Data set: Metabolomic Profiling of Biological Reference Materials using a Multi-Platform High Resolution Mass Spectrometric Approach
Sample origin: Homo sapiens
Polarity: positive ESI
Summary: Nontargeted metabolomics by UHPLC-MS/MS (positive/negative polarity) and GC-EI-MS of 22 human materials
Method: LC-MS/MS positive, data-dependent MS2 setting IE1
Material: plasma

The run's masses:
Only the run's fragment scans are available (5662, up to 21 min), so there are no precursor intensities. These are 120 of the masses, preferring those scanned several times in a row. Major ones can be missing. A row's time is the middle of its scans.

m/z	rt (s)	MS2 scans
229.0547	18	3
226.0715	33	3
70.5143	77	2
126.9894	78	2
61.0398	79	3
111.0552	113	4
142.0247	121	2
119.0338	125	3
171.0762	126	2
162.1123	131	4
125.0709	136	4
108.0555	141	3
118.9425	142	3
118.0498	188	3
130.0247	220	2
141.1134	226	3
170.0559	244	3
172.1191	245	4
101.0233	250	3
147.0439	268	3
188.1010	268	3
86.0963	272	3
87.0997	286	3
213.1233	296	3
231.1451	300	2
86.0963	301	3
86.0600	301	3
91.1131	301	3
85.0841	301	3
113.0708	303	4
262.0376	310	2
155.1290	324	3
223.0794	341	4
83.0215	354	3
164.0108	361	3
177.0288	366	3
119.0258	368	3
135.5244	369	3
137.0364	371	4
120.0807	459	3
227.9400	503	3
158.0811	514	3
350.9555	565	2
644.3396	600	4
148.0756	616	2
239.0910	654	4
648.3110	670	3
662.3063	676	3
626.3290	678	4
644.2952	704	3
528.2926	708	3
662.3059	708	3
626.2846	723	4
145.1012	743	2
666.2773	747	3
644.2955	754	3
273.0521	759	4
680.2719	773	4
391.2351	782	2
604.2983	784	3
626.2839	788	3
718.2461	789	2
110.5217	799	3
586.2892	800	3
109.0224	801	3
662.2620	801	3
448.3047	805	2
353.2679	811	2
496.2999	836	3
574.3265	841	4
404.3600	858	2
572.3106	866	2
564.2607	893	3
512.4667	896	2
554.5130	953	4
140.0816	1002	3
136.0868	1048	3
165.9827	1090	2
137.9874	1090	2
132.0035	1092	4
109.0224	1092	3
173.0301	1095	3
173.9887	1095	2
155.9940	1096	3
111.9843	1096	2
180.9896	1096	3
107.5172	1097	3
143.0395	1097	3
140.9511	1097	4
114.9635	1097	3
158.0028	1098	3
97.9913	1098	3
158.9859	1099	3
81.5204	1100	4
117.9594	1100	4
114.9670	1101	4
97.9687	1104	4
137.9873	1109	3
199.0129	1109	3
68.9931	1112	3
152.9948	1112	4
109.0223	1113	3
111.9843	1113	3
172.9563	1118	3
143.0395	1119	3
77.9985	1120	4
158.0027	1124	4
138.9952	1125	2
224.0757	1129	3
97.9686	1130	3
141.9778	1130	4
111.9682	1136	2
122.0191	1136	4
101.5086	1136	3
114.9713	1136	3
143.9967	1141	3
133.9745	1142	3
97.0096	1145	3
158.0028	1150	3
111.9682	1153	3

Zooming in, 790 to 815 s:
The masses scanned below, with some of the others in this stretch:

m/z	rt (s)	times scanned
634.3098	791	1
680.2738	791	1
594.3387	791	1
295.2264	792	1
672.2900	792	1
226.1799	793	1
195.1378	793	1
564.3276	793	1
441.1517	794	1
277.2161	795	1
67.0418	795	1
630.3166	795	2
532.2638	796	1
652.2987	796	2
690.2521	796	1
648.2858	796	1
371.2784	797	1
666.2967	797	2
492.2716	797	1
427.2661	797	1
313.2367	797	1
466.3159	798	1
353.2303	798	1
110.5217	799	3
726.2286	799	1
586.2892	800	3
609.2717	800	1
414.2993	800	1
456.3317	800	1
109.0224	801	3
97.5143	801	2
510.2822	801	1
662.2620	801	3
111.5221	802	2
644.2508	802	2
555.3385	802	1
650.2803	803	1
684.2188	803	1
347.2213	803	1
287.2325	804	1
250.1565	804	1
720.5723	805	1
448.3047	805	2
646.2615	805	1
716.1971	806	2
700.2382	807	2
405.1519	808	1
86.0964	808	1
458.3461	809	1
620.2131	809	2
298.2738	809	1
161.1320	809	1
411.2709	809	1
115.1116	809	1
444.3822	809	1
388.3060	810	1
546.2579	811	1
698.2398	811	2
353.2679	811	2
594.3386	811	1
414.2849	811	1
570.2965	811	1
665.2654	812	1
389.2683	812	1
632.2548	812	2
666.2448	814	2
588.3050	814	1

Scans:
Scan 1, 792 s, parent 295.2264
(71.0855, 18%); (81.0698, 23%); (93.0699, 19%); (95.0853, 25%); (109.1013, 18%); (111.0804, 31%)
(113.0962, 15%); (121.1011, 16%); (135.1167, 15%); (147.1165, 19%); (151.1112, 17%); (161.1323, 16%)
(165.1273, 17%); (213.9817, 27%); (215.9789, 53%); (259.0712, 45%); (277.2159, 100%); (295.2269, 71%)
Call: Composition C18H31O3+; not identified further.
Peak assignments: 71.0855: C5H11+ | 81.0698: C6H9+ | 93.0699: C7H9+ | 95.0853: C7H11+ | 109.1013: C8H13+ | 111.0804: C7H11O+ | 113.0962: C7H13O+ | 121.1011: C9H13+ | 135.1167: C10H15+ | 147.1165: C11H15+ | 151.1112: C10H15O+ | 161.1323: C12H17+ | 165.1273: C11H17O+ | 277.2159: C18H29O2+ | 295.2269: C18H31O3+ (precursor)

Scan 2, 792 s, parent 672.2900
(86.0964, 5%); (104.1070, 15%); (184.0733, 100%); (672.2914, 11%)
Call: Small ions: 104.1070 C5H14NO+. Ranked ion formulas (unconfirmed): C37H42N3O9+, score 0.29.

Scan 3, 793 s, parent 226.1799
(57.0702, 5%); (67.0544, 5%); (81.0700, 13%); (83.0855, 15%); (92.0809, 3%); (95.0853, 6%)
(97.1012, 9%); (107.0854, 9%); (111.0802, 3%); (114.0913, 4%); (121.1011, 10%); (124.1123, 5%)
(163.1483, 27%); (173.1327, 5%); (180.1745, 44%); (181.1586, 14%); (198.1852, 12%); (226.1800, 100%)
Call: Composition C13H24NO2+; not identified further.
Peak assignments: 57.0702: C4H9+ | 67.0544: C5H7+ | 81.0700: C6H9+ | 83.0855: C6H11+ | 95.0853: C7H11+ | 97.1012: C7H13+ | 107.0854: C8H11+ | 111.0802: C7H11O+ | 114.0913: C6H12NO+ | 121.1011: C9H13+ | 124.1123: C8H14N+ | 163.1483: C12H19+ | 173.1327: C13H17+ | 180.1745: C12H22N+ | 181.1586: C12H21O+ | 198.1852: C12H24NO+ | 226.1800: C13H24NO2+ (precursor)

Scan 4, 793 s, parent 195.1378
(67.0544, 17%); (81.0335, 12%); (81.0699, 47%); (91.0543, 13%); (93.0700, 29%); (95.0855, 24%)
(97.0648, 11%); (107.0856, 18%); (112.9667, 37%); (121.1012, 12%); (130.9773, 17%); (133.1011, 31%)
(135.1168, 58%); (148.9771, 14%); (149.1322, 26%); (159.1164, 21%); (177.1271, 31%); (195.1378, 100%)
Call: Ion C12H19O2+, likely [M+H]+ of C12H18O2; structure open. Likely class: Lactones.
Peak assignments: 67.0544: C5H7+ | 81.0335: C5H5O+ | 81.0699: C6H9+ | 91.0543: C7H7+ | 93.0700: C7H9+ | 95.0855: C7H11+ | 97.0648: C6H9O+ | 107.0856: C8H11+ | 121.1012: C9H13+ | 133.1011: C10H13+ | 135.1168: C10H15+ | 149.1322: C11H17+ | 159.1164: C12H15+ | 177.1271: C12H17O+ | 195.1378: C12H19O2+ (precursor)

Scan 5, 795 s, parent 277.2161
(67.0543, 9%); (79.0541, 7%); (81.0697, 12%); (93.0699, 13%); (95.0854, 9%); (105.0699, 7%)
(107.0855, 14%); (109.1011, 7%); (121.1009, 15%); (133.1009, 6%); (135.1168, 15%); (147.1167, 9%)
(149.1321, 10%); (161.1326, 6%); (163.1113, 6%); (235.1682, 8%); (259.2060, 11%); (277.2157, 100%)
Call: Composition C18H29O2+; not identified further.
Peak assignments: 67.0543: C5H7+ | 79.0541: C6H7+ | 81.0697: C6H9+ | 93.0699: C7H9+ | 95.0854: C7H11+ | 105.0699: C8H9+ | 107.0855: C8H11+ | 109.1011: C8H13+ | 121.1009: C9H13+ | 133.1009: C10H13+ | 135.1168: C10H15+ | 147.1167: C11H15+ | 149.1321: C11H17+ | 161.1326: C12H17+ | 163.1113: C11H15O+ | 235.1682: C15H23O2+ | 259.2060: C18H27O+ | 277.2157: C18H29O2+ (precursor)

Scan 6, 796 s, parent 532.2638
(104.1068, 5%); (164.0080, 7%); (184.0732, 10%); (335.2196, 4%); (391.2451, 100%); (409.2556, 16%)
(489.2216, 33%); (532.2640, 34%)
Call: Composition C23H44NNaO9P+; not identified further. Likely class: Glycerophospholipids.
Peak assignments: 104.1068: C5H14NO+ | 164.0080: C2H8NNaO4P+ | 335.2196: C18H32NaO4+ | 391.2451: C21H36NaO5+ | 409.2556: C21H38NaO6+ | 489.2216: C21H39NaO9P+ | 532.2640: C23H44NNaO9P+ (precursor)

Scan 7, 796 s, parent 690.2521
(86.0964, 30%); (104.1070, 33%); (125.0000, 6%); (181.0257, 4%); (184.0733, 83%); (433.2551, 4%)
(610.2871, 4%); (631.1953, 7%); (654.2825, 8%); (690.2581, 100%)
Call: Small ions: 104.1070 C5H14NO+, 86.0964 C5H12N+. Often a marker: 104.1070 (choline); isomers are possible. Ranked ion formulas (unconfirmed): C30H45NO15P+, score 0.10.

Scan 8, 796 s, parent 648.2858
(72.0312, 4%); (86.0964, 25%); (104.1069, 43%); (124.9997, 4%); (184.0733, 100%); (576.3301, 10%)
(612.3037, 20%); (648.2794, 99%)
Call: Small ions: 104.1069 C5H14NO+, 86.0964 C5H12N+. Often a marker: 104.1069 (choline); isomers are possible.

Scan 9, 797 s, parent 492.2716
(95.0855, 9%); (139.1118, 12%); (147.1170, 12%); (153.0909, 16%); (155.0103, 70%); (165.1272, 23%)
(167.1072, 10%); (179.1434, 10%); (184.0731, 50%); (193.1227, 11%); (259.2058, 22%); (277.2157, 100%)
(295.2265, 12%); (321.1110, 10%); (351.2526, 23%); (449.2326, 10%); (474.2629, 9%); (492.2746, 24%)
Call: Ion formula probably C23H43NO8P+.
Peak assignments: 95.0855: C7H11+ | 139.1118: C9H15O+ | 147.1170: C11H15+ | 153.0909: C9H13O2+ | 155.0103: C3H8O5P+ | 165.1272: C11H17O+ | 167.1072: C10H15O2+ | 179.1434: C12H19O+ | 184.0731: C5H15NO4P+ | 193.1227: C12H17O2+ | 259.2058: C18H27O+ | 277.2157: C18H29O2+ | 295.2265: C18H31O3+ | 351.2526: C21H35O4+ | 474.2629: C23H41NO7P+ | 492.2746: C23H43NO8P+ (precursor)

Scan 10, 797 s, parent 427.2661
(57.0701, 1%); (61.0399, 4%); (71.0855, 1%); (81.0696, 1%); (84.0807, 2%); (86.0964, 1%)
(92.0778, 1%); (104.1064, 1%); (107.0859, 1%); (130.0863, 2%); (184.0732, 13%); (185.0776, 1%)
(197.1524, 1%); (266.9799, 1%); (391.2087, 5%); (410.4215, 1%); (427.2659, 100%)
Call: Small ions: 130.0863 C6H12NO2+, 107.0859 C8H11+, 104.1064 C5H14NO+, 86.0964 C5H12N+, 84.0807 C5H10N+, 81.0696 C6H9+, 71.0855 C5H11+, 57.0701 C4H9+.

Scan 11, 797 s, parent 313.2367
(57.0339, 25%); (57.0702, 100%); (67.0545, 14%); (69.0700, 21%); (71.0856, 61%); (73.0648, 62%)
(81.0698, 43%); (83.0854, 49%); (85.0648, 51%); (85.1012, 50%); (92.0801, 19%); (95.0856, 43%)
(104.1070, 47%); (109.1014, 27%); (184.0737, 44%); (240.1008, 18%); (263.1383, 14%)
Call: Small ions: 109.1014 C8H13+, 104.1070 C5H14NO+, 95.0856 C7H11+, 85.1012 C6H13+, 85.0648 C5H9O+, 83.0854 C6H11+, 81.0698 C6H9+, 73.0648 C4H9O+, 71.0856 C5H11+, 69.0700 C5H9+, 67.0545 C5H7+, 57.0702 C4H9+, 57.0339 C3H5O+. Often a marker: 104.1070 (choline); isomers are possible.

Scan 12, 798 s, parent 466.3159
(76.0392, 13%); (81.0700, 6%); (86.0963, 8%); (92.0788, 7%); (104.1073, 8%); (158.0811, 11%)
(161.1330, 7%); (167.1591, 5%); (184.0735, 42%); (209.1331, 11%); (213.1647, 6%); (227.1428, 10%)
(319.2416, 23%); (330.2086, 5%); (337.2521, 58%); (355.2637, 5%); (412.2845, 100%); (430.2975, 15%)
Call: C26H43NO6, [M+H]+: glycocholic acid or an isomer (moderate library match). CC(CCC(=O)NCC(=O)O)C1CCC2C3C(O)CC4CC(O)CCC4(C)C3CC(O)C12C.
Peak assignments: 76.0392: C2H6NO2+ | 158.0811: C7H12NO3+ | 209.1331: C16H17+ | 227.1428: C16H19O+ | 319.2416: C24H31+ | 337.2521: C24H33O+ | 412.2845: C26H38NO3+

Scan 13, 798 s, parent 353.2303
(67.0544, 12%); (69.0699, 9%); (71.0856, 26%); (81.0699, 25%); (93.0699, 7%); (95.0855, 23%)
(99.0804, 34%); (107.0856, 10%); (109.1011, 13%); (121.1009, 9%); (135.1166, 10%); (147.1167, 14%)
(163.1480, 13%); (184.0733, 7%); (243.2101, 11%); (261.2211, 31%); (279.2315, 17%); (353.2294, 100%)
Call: Ion formula probably C18H34NaO5+.
Peak assignments: 67.0544: C5H7+ | 69.0699: C5H9+ | 71.0856: C5H11+ | 81.0699: C6H9+ | 93.0699: C7H9+ | 95.0855: C7H11+ | 99.0804: C6H11O+ | 107.0856: C8H11+ | 109.1011: C8H13+ | 121.1009: C9H13+ | 135.1166: C10H15+ | 147.1167: C11H15+ | 163.1480: C12H19+ | 261.2211: C18H29O+ | 279.2315: C18H31O2+ | 353.2294: C18H34NaO5+ (precursor)

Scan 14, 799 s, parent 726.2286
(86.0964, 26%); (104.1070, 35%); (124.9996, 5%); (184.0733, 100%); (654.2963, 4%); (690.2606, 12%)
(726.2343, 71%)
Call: Small ions: 104.1070 C5H14NO+, 86.0964 C5H12N+. Often a marker: 104.1070 (choline); isomers are possible.

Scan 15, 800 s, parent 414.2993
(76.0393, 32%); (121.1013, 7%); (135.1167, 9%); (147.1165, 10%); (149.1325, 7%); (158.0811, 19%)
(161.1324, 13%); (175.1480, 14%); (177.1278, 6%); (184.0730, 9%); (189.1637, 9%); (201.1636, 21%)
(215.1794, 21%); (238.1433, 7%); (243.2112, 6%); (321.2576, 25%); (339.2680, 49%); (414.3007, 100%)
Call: Composition C26H40NO3+; not identified further.
Peak assignments: 76.0393: C2H6NO2+ | 121.1013: C9H13+ | 135.1167: C10H15+ | 147.1165: C11H15+ | 149.1325: C11H17+ | 158.0811: C7H12NO3+ | 161.1324: C12H17+ | 175.1480: C13H19+ | 177.1278: C12H17O+ | 189.1637: C14H21+ | 201.1636: C15H21+ | 215.1794: C16H23+ | 238.1433: C13H20NO3+ | 243.2112: C18H27+ | 321.2576: C24H33+ | 339.2680: C24H35O+ | 414.3007: C26H40NO3+ (precursor)

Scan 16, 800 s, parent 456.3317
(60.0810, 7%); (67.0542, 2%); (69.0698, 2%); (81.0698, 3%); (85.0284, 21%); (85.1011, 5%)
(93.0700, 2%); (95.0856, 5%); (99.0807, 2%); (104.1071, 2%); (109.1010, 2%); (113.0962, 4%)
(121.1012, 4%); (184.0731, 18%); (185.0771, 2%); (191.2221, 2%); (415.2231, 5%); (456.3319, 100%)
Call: Level 3: CAR 18:2;O2 | C25H45NO6 | [M+H]+.
Peak assignments: 60.0810: C3H10N+ | 67.0542: C5H7+ | 69.0698: C5H9+ | 81.0698: C6H9+ | 85.0284: C4H5O2+ | 85.1011: C6H13+ | 93.0700: C7H9+ | 95.0856: C7H11+ | 99.0807: C6H11O+ | 104.1071: C5H14NO+ | 109.1010: C8H13+ | 113.0962: C7H13O+ | 121.1012: C9H13+ | 456.3319: C25H46NO6+ (precursor)

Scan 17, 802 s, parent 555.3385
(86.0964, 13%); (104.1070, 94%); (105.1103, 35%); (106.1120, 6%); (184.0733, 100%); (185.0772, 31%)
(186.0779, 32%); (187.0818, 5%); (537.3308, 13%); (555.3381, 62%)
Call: Small ions: 104.1070 C5H14NO+, 86.0964 C5H12N+. Often a marker: 104.1070 (choline); isomers are possible.

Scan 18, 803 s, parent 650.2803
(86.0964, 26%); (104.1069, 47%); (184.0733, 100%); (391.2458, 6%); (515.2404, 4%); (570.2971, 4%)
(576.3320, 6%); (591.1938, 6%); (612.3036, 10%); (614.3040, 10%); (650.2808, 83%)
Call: Small ions: 104.1069 C5H14NO+, 86.0964 C5H12N+. Often a marker: 104.1069 (choline); isomers are possible.

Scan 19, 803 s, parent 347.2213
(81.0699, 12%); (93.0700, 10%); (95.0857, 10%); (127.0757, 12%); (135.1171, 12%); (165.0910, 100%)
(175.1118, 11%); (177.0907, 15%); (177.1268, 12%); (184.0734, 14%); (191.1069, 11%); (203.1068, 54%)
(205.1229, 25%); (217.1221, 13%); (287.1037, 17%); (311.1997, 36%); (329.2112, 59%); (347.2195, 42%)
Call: Composition C21H31O4+; not identified further.
Peak assignments: 81.0699: C6H9+ | 93.0700: C7H9+ | 95.0857: C7H11+ | 127.0757: C7H11O2+ | 135.1171: C10H15+ | 165.0910: C10H13O2+ | 175.1118: C12H15O+ | 177.0907: C11H13O2+ | 177.1268: C12H17O+ | 191.1069: C12H15O2+ | 203.1068: C13H15O2+ | 205.1229: C13H17O2+ | 217.1221: C14H17O2+ | 311.1997: C21H27O2+ | 329.2112: C21H29O3+ | 347.2195: C21H31O4+ (precursor)

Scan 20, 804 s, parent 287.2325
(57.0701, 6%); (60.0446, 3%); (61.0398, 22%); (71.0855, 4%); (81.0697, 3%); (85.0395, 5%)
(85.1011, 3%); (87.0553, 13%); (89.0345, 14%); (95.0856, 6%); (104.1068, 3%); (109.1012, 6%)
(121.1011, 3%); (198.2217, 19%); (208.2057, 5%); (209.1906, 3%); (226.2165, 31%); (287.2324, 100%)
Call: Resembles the [M+NH4]+ spectrum of prima-1 (O=C1C2CCN(CC2)C1(CO)CO, m/z 203.1390); the precursor differs by +C6H12. So [M+NH4]+ of C15H27NO3. The link is tentative.
Peak assignments: 60.0446: C2H6NO+ | 71.0855: C5H11+ | 81.0697: C6H9+ | 85.0395: C3H5N2O+ | 87.0553: C3H7N2O+ | 89.0345: C2H5N2O2+ | 198.2217: C13H28N+ | 208.2057: C14H26N+ | 209.1906: C14H25O+ | 226.2165: C14H28NO+ | 287.2324: C15H31N2O3+ (precursor)

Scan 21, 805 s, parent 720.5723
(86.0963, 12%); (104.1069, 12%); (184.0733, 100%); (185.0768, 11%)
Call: Small ions: 104.1069 C5H14NO+, 86.0963 C5H12N+.

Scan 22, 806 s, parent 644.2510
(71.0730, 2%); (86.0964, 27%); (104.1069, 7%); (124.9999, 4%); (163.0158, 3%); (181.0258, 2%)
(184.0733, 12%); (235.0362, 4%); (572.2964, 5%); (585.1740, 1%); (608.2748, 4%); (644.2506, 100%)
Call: Losses from the precursor: HCl to 608.2748. Small ions: 104.1069 C5H14NO+, 86.0964 C5H12N+. Often a marker: 104.1069 (choline); isomers are possible.

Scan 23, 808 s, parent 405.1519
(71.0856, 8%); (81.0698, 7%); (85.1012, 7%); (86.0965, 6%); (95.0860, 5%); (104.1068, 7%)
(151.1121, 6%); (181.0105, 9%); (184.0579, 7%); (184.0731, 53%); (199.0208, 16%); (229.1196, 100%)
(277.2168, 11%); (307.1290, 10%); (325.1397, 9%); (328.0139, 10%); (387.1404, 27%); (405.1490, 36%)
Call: Losses from the precursor: C6H8O6 to 229.1196. Small ions: 151.1121 C10H15O+, 104.1068 C5H14NO+, 95.0860 C7H11+, 86.0965 C5H12N+, 85.1012 C6H13+, 81.0698 C6H9+, 71.0856 C5H11+.

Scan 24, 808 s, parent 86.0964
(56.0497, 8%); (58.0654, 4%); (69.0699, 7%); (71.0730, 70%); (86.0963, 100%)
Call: Ion formula probably C5H12N+. May be an in-source fragment.
Peak assignments: 56.0497: C3H6N+ | 58.0654: C3H8N+ | 69.0699: C5H9+ | 86.0963: C5H12N+ (precursor)

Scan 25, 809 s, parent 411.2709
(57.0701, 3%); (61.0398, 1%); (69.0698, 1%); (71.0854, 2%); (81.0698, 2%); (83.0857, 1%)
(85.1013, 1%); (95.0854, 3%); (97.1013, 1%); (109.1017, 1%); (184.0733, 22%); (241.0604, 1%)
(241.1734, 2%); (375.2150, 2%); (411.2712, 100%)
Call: Small ions: 109.1017 C8H13+, 97.1013 C7H13+, 95.0854 C7H11+, 85.1013 C6H13+, 81.0698 C6H9+, 71.0854 C5H11+, 57.0701 C4H9+.

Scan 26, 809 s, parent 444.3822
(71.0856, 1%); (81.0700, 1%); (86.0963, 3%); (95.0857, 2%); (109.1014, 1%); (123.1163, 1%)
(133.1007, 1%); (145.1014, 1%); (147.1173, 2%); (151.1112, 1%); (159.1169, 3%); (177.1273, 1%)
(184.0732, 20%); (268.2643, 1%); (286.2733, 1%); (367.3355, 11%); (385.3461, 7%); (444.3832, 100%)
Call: Small ions: 159.1169 C12H15+, 147.1173 C11H15+, 145.1014 C11H13+, 133.1007 C10H13+, 123.1163 C9H15+, 109.1014 C8H13+, 95.0857 C7H11+, 86.0963 C5H12N+, 81.0700 C6H9+, 71.0856 C5H11+.

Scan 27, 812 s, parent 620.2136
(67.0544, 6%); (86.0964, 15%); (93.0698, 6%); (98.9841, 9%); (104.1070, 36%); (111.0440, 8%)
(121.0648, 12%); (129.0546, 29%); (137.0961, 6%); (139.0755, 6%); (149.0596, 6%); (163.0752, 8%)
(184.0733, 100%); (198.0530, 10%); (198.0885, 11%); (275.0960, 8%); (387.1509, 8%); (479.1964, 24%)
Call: Losses from the precursor: C2H8NO4P to 479.1964. Small ions: 139.0755 C8H11O2+, 137.0961 C9H13O+, 129.0546 C6H9O3+, 121.0648 C8H9O+, 111.0440 C6H7O2+, 104.1070 C5H14NO+, 93.0698 C7H9+, 86.0964 C5H12N+, 67.0544 C5H7+. Often a marker: 104.1070 (choline); isomers are possible.

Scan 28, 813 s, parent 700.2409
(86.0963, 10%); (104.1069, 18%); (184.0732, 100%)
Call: Small ions: 104.1069 C5H14NO+, 86.0963 C5H12N+. Often a marker: 104.1069 (choline); isomers are possible.

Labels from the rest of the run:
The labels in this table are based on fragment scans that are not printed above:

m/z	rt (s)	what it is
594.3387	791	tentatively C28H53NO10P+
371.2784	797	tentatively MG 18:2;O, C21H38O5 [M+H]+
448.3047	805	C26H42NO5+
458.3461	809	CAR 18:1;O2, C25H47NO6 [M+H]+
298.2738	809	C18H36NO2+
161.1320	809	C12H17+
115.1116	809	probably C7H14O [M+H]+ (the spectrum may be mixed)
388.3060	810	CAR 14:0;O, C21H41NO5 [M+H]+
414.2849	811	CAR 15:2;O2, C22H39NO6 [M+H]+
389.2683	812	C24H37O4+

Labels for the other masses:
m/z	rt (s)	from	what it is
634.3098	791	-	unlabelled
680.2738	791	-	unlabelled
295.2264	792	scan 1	C18H31O3+
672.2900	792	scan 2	unlabelled
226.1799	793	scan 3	C13H24NO2+
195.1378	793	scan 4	probably C12H18O2 [M+H]+
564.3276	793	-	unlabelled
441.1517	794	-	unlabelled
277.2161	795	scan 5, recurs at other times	C18H29O2+ (perhaps background, or a peak's tail)
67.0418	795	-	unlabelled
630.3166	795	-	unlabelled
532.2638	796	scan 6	C23H44NNaO9P+
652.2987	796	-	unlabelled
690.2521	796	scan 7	unlabelled
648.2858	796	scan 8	unlabelled
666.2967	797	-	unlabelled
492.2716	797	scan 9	tentatively C23H43NO8P+
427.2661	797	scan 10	unlabelled
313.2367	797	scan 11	unlabelled
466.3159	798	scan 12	tentatively glycocholic acid or an isomer, C26H43NO6 [M+H]+
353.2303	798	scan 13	tentatively C18H34NaO5+
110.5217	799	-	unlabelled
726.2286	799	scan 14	unlabelled
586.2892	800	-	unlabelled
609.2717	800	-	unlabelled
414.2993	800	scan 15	C26H40NO3+
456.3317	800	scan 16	CAR 18:2;O2, C25H45NO6 [M+H]+
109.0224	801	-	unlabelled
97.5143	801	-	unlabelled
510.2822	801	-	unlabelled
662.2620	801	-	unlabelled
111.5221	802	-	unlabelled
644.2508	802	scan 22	unlabelled
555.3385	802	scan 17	unlabelled
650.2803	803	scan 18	unlabelled
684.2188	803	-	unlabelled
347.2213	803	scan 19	C21H31O4+
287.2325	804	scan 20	probably C15H27NO3 [M+NH4]+
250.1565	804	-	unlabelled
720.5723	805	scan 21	unlabelled
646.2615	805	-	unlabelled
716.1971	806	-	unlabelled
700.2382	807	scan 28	unlabelled
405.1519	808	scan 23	unlabelled
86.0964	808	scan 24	tentatively C5H12N+
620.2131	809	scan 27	unlabelled
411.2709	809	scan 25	unlabelled
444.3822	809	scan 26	unlabelled
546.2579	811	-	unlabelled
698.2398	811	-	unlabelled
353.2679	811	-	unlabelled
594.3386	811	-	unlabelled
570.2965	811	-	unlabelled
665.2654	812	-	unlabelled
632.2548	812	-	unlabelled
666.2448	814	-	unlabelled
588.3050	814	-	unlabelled